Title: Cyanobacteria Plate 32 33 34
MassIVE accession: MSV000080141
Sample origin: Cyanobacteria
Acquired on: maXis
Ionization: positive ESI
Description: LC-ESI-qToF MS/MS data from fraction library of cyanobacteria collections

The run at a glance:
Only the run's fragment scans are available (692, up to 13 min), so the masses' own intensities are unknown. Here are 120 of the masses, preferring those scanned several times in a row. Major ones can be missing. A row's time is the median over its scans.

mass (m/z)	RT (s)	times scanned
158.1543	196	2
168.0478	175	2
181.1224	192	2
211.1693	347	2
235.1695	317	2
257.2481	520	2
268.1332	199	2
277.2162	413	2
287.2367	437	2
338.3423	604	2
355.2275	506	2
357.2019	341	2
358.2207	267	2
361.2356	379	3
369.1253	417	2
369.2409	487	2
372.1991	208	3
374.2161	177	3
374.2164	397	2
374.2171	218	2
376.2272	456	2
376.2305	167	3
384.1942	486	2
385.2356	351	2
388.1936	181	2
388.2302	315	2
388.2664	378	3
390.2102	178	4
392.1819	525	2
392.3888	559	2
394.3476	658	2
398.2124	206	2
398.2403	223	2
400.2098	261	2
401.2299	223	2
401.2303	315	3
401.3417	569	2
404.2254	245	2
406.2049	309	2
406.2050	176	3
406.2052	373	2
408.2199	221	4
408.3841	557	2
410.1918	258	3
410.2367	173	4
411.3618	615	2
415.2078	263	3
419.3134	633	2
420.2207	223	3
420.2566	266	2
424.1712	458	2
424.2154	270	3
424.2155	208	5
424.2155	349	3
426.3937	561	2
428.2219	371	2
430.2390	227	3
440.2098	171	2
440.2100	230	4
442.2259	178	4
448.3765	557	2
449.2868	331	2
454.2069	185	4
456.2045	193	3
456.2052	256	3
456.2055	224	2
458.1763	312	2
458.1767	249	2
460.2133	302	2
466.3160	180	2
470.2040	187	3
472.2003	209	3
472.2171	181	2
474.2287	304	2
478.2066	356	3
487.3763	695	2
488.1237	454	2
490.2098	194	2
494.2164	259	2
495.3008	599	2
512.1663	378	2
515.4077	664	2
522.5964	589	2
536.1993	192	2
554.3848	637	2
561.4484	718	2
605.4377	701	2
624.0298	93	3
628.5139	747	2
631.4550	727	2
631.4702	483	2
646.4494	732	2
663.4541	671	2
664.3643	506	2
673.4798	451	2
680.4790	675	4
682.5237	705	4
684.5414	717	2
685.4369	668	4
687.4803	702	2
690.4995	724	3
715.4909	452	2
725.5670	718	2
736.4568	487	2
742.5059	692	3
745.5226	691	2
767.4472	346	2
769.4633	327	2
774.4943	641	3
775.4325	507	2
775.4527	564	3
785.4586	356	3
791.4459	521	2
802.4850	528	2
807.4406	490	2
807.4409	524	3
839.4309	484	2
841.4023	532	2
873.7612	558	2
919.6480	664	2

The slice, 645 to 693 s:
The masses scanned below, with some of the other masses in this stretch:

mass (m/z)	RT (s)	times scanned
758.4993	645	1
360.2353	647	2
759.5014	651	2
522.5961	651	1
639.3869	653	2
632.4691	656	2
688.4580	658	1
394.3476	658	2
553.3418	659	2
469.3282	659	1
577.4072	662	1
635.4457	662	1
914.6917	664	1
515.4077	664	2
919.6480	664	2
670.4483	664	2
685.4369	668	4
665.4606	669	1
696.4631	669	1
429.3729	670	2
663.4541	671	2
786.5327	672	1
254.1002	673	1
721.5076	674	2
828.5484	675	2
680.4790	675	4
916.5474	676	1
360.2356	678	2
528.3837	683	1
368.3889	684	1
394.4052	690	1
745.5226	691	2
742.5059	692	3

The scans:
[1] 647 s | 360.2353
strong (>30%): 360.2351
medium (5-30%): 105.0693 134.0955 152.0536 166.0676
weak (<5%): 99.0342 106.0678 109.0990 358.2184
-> C22H34NOS+; most likely C22H33NOS as [M+H]+. No structure assigned.
Ranked candidates for C22H33NOS [M+H]+: Curacin D, C=CCC(CCC=CC=CCCC=CC1CSC(C2CC2C)=N1)OC: 46% | C=CCC(CCC(C)=CC=CCCC=CC1CSC(C2CC2)=N1)OC: 9% | C=CCC(O)CCC(C)=CC=CCCC=CC1CSC(C2CC2C)=N1: 8% | none of these: 37%
Peak assignments: 105.0693 = C8H9+ | 106.0678 = C4H12NS+ | 134.0955 = C9H12N+ | 152.0536 = C8H10NS+ | 166.0676 = C9H12NS+ | 360.2351 = precursor

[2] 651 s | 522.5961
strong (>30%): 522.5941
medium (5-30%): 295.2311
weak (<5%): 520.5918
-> Ion formula C36H76N+; adduct and structure open. This scan alone may not settle the call.

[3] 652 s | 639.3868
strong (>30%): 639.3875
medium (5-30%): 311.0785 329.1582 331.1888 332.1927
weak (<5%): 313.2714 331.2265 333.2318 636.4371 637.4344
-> Ion formula C36H56NaO8+; adduct and structure open.
Peak assignments: 313.2714 = C19H37O3+ | 639.3875 = precursor

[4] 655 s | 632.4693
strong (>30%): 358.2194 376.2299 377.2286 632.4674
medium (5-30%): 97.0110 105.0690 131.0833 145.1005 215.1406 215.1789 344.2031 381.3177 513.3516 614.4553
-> Losses from the precursor: H2O to 614.4553. By mass alone: 145.1005 C11H13+.

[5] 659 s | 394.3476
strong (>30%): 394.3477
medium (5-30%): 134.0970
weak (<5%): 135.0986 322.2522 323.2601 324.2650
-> Likely DODPA, CC(C)(C)CC(C)(C)c1ccc(Nc2ccc(C(C)(C)CC(C)(C)C)cc2)cc1 (C28H43N, [M+H]+).
Ranked candidates for C28H43N [M+H]+: DODPA, CC(C)(C)CC(C)(C)c1ccc(Nc2ccc(C(C)(C)CC(C)(C)C)cc2)cc1: 71% | CCCCCC(C)(C)c1ccc(Nc2ccc(C(C)(C)CCCCC)cc2)cc1: 12% | CCC(C)(C)C(C)(C)c1ccc(Nc2ccc(C(C)(C)C(C)(C)CC)cc2)cc1: 4% | none of these: 13%
Peak assignments: 134.0970 = C9H12N+ | 322.2522 = C23H32N+ (*C(C)(C)c1ccc(Nc2ccc(C(C)(C)CC(C)(C)C)cc2)cc1) | 323.2601 = C23H33N+• | 394.3477 = precursor

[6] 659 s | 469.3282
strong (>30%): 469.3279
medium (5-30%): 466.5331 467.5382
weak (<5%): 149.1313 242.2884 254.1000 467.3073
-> Tentative composition C28H46NaO4+. Another ion of the same compound would help confirm this.

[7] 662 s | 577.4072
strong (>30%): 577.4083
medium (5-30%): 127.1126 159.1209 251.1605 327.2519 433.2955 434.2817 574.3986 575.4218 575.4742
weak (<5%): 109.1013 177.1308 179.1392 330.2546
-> By mass alone: 127.1126 C8H15O+, 109.1013 C8H13+.

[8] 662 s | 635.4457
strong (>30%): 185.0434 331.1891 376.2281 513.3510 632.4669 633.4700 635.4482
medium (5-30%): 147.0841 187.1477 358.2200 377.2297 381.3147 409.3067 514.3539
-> Tentative composition C35H64NaO8+. This scan alone may not settle the call.

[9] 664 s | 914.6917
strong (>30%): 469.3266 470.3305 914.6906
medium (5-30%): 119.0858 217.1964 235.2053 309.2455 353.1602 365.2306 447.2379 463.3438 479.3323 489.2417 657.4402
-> By mass alone: 119.0858 C9H11+.

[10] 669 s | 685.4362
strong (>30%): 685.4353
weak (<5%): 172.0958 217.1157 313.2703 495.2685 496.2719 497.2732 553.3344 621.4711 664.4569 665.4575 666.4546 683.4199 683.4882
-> Tentative composition C42H63NaO4P+. Another ion of the same compound would help confirm this.

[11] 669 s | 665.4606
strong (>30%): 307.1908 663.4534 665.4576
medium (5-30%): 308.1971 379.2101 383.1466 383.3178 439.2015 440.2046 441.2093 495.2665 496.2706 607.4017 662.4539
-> Tentative composition C42H64O4P+. What was isolated is the M+2 isotope of that ion.

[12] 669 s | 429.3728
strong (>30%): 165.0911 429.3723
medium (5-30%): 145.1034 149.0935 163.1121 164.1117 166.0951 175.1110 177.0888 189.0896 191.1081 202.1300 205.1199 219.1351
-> Ion formula C29H49O2+; adduct and structure open.
Peak assignments: 163.1121 = C11H15O+ | 165.0911 = C10H13O2+ | 175.1110 = C12H15O+ | 189.0896 = C12H13O2+ | 429.3723 = precursor

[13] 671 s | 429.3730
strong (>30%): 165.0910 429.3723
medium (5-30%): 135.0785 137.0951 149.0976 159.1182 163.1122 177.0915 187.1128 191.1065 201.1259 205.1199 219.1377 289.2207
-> C29H49O2+; most likely C29H48O2 as [M+H]+. No structure assigned.
Peak assignments: 137.0951 = C9H13O+ | 163.1122 = C11H15O+ | 165.0910 = C10H13O2+ | 177.0915 = C11H13O2+ | 187.1128 = C13H15O+ | 191.1065 = C12H15O2+ | 219.1377 = C14H19O2+ | 429.3723 = precursor

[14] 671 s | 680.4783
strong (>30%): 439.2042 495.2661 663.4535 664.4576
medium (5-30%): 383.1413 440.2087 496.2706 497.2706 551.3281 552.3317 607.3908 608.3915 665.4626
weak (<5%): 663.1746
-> Likely Tris(2,4-di-tert-butylphenyl)phosphate, CC(C)(C)c1ccc(OP(=O)(Oc2ccc(C(C)(C)C)cc2C(C)(C)C)Oc2ccc(C(C)(C)C)cc2C(C)(C)C)c(C(C)(C)C)c1 (C42H63O4P, [M+NH4]+). Class: Organic phosphoric acids and derivatives.
Ranked candidates for C42H63O4P [M+NH4]+: Tris(2,4-di-tert-butylphenyl)phosphate, CC(C)(C)c1ccc(OP(=O)(Oc2ccc(C(C)(C)C)cc2C(C)(C)C)Oc2ccc(C(C)(C)C)cc2C(C)(C)C)c(C(C)(C)C)c1: 78% | none of these: 22%
Peak assignments: 383.1413 = C22H24O4P+ | 439.2042 = C26H32O4P+ | 495.2661 = C30H40O4P+ | 551.3281 = C34H48O4P+ | 607.3908 = C38H56O4P+ (C4H11N lost) | 663.4535 = C42H64O4P+ (NH3 lost)

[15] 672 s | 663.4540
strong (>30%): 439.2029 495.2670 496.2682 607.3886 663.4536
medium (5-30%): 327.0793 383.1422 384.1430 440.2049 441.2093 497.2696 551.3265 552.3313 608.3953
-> Comes out with scan 14, and together they fit one molecule, C42H63O4P, as [M+NH4]+ there and [M+H]+ here. Level 2: Tris(2,4-di-tert-butylphenyl)phosphate | C42H63O4P | [M+H]+ | CC(C)(C)c1ccc(OP(=O)(Oc2ccc(C(C)(C)C)cc2C(C)(C)C)Oc2ccc(C(C)(C)C)cc2C(C)(C)C)c(C(C)(C)C)c1.
Peak assignments: 383.1422 = C22H24O4P+ | 439.2029 = C26H32O4P+ | 495.2670 = C30H40O4P+ | 551.3265 = C34H48O4P+ | 607.3886 = C38H56O4P+ (C4H8 lost) | 608.3953 = C38H57O4P+• | 663.4536 = precursor

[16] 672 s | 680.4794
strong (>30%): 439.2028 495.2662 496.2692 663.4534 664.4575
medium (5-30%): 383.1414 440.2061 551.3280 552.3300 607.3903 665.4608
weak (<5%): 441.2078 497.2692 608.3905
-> Likely Tris(2,4-di-tert-butylphenyl)phosphate, CC(C)(C)c1ccc(OP(=O)(Oc2ccc(C(C)(C)C)cc2C(C)(C)C)Oc2ccc(C(C)(C)C)cc2C(C)(C)C)c(C(C)(C)C)c1 (C42H63O4P, [M+NH4]+). Class: Organic phosphoric acids and derivatives.
Ranked candidates for C42H63O4P [M+NH4]+: Tris(2,4-di-tert-butylphenyl)phosphate, CC(C)(C)c1ccc(OP(=O)(Oc2ccc(C(C)(C)C)cc2C(C)(C)C)Oc2ccc(C(C)(C)C)cc2C(C)(C)C)c(C(C)(C)C)c1: 79% | none of these: 21%
Peak assignments: 383.1414 = C22H24O4P+ | 439.2028 = C26H32O4P+ | 495.2662 = C30H40O4P+ | 551.3280 = C34H48O4P+ | 607.3903 = C38H56O4P+ (C4H11N lost) | 663.4534 = C42H64O4P+ (NH3 lost)

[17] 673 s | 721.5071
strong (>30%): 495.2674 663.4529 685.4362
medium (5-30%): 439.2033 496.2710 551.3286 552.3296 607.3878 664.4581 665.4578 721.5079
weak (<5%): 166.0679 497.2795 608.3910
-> Tentative composition C44H70N2O4P+. Another ion of the same compound would help confirm this.
Peak assignments: 439.2033 = C26H32O4P+ | 495.2674 = C30H40O4P+ | 551.3286 = C34H48O4P+ | 607.3878 = C38H56O4P+ | 663.4529 = C42H64O4P+ (C2H6N2 lost) | 664.4581 = C42H65O4P+• | 721.5079 = precursor

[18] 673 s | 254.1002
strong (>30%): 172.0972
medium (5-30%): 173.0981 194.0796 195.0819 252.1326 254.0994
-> C10H17NNaO5+; most likely C10H17NO5 as [M+Na]+. No structure assigned. Class: Carboxylic acids and derivatives.
Ranked candidates for C10H17NO5 [M+Na]+: 2-[acetyl(2-acetyloxyethyl)amino]ethyl acetate, CC(=O)OCCN(CCOC(C)=O)C(C)=O: 23% | CC(=O)OC1CN2CCC(O)C2C(O)C1O: 7% | (2-acetamido-3-acetyloxy-2-methylpropyl) acetate, CC(=O)NC(C)(COC(C)=O)COC(C)=O: 5% | CC(=O)OC1CCN2CC(O)C(O)C(O)C12: 4% | none of these: 61%
Peak assignments: 172.0972 = C8H14NO3+ (C2H3NaO2 lost) | 194.0796 = C8H13NNaO3+ (C2H4O2 lost) | 254.0994 = precursor

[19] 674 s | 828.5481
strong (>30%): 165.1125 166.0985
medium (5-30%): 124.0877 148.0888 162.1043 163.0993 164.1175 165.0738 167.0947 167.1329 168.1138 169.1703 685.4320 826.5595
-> By mass alone: 169.1703 C10H21N2+, 164.1175 C9H14N3+.

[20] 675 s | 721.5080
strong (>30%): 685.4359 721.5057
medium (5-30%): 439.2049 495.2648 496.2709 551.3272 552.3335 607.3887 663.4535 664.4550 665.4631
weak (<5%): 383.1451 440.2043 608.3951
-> Tentative composition C44H70N2O4P+. Another ion of the same compound would help confirm this.

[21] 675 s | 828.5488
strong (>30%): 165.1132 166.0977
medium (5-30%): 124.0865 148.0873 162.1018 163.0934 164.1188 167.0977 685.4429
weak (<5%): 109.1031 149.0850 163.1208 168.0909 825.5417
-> By mass alone: 162.1018 C9H12N3+, 124.0865 C6H10N3+.

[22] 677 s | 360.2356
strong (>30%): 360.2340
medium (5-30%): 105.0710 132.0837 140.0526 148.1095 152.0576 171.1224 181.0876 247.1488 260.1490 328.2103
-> Tentative composition C22H34NOS+. This scan alone may not settle the call.

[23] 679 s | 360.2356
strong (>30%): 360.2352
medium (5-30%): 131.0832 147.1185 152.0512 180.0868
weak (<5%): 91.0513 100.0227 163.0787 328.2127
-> Tentative composition C22H34NOS+. This scan alone may not settle the call.

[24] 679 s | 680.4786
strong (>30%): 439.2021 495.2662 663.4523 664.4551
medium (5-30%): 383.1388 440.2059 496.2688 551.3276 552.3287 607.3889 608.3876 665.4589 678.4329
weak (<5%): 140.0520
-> Likely Tris(2,4-di-tert-butylphenyl)phosphate, CC(C)(C)c1ccc(OP(=O)(Oc2ccc(C(C)(C)C)cc2C(C)(C)C)Oc2ccc(C(C)(C)C)cc2C(C)(C)C)c(C(C)(C)C)c1 (C42H63O4P, [M+NH4]+).
Ranked candidates for C42H63O4P [M+NH4]+: Tris(2,4-di-tert-butylphenyl)phosphate, CC(C)(C)c1ccc(OP(=O)(Oc2ccc(C(C)(C)C)cc2C(C)(C)C)Oc2ccc(C(C)(C)C)cc2C(C)(C)C)c(C(C)(C)C)c1: 83% | none of these: 17%
Peak assignments: 383.1388 = C22H24O4P+ | 439.2021 = C26H32O4P+ | 495.2662 = C30H40O4P+ | 551.3276 = C34H48O4P+ | 607.3889 = C38H56O4P+ (C4H11N lost) | 608.3876 = C37H55NO4P+ (C5H12 lost) | 663.4523 = C42H64O4P+ (NH3 lost)

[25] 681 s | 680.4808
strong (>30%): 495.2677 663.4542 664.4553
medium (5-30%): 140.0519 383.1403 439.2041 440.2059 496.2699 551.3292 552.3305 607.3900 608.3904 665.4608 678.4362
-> Likely Tris(2,4-di-tert-butylphenyl)phosphate, CC(C)(C)c1ccc(OP(=O)(Oc2ccc(C(C)(C)C)cc2C(C)(C)C)Oc2ccc(C(C)(C)C)cc2C(C)(C)C)c(C(C)(C)C)c1 (C42H63O4P, [M+NH4]+).
Ranked candidates for C42H63O4P [M+NH4]+: Tris(2,4-di-tert-butylphenyl)phosphate, CC(C)(C)c1ccc(OP(=O)(Oc2ccc(C(C)(C)C)cc2C(C)(C)C)Oc2ccc(C(C)(C)C)cc2C(C)(C)C)c(C(C)(C)C)c1: 78% | none of these: 22%
Peak assignments: 383.1403 = C22H24O4P+ | 439.2041 = C26H32O4P+ | 495.2677 = C30H40O4P+ | 551.3292 = C34H48O4P+ | 607.3900 = C38H56O4P+ (C4H11N lost) | 663.4542 = C42H64O4P+ (NH3 lost)

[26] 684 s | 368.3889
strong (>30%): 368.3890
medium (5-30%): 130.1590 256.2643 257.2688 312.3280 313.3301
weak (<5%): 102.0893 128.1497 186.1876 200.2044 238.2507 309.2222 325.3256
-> Ion formula C24H50NO+; adduct and structure open. This scan alone may not settle the call.
Peak assignments: 130.1590 = C8H20N+ | 256.2643 = C16H34NO+ | 312.3280 = C20H42NO+ (C4H8 lost) | 368.3890 = precursor

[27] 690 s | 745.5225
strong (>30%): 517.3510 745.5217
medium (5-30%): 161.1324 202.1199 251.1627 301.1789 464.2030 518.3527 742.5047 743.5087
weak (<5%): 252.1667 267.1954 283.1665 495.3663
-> C42H74NaO9+; most likely C42H74O9 as [M+Na]+. No structure assigned.
Peak assignments: 161.1324 = C12H17+ | 267.1954 = C16H27O3+ | 283.1665 = C17H24NaO2+ | 464.2030 = C22H33NaO9+• | 745.5217 = precursor

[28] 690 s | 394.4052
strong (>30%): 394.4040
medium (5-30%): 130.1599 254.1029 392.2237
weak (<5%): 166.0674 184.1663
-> Ion formula C26H52NO+; adduct and structure open.

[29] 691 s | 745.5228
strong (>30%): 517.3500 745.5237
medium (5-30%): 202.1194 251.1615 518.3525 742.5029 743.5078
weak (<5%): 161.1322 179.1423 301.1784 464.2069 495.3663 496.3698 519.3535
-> C42H74NaO9+; most likely C42H74O9 as [M+Na]+. No structure assigned.
Peak assignments: 161.1322 = C12H17+ | 179.1423 = C12H19O+ | 251.1615 = C13H24NaO3+ | 745.5237 = precursor

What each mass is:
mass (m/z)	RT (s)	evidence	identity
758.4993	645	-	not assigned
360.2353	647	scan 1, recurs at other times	probably C22H33NOS [M+H]+ (perhaps background, or a peak's tail)
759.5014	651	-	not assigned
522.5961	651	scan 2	probably C36H76N+
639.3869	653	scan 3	C36H56NaO8+
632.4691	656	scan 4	not assigned
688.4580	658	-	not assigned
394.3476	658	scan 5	likely DODPA, C28H43N [M+H]+, usually a lab contaminant
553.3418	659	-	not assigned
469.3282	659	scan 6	tentatively C28H46NaO4+
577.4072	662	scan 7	not assigned
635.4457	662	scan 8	tentatively C35H64NaO8+
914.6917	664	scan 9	not assigned
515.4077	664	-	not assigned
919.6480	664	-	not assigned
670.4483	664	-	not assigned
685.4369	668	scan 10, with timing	probably [M+Na]+ of the molecule that gives 663.4541 (putatively Tris(2,4-di-tert-butylphenyl)phosphate), usually a lab contaminant
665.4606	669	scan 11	perhaps an isotope peak of C42H64O4P+
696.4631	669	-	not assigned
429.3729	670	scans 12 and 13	probably C29H48O2 [M+H]+
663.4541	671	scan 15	putatively Tris(2,4-di-tert-butylphenyl)phosphate, C42H63O4P [M+H]+, usually a lab contaminant
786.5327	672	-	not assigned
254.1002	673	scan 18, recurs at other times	probably C10H17NO5 [M+Na]+ (perhaps background, or a peak's tail)
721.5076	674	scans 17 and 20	tentatively C44H70N2O4P+
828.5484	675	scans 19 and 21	not assigned
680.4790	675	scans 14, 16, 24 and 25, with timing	probably [M+NH4]+ of the molecule that gives 663.4541 (putatively Tris(2,4-di-tert-butylphenyl)phosphate), usually a lab contaminant
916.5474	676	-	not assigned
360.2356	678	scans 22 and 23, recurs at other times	tentatively C22H34NOS+ (perhaps background, or a peak's tail)
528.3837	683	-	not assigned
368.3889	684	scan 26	probably C24H50NO+
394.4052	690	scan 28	probably C26H52NO+
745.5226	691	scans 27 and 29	probably C42H74O9 [M+Na]+
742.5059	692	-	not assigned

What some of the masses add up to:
- At 671 s, 3 masses probably come from one molecule, putatively Tris(2,4-di-tert-butylphenyl)phosphate (C42H63O4P), usually a lab contaminant: 663.4541 [M+H]+, 685.4369 [M+Na]+ and 680.4790 [M+NH4]+.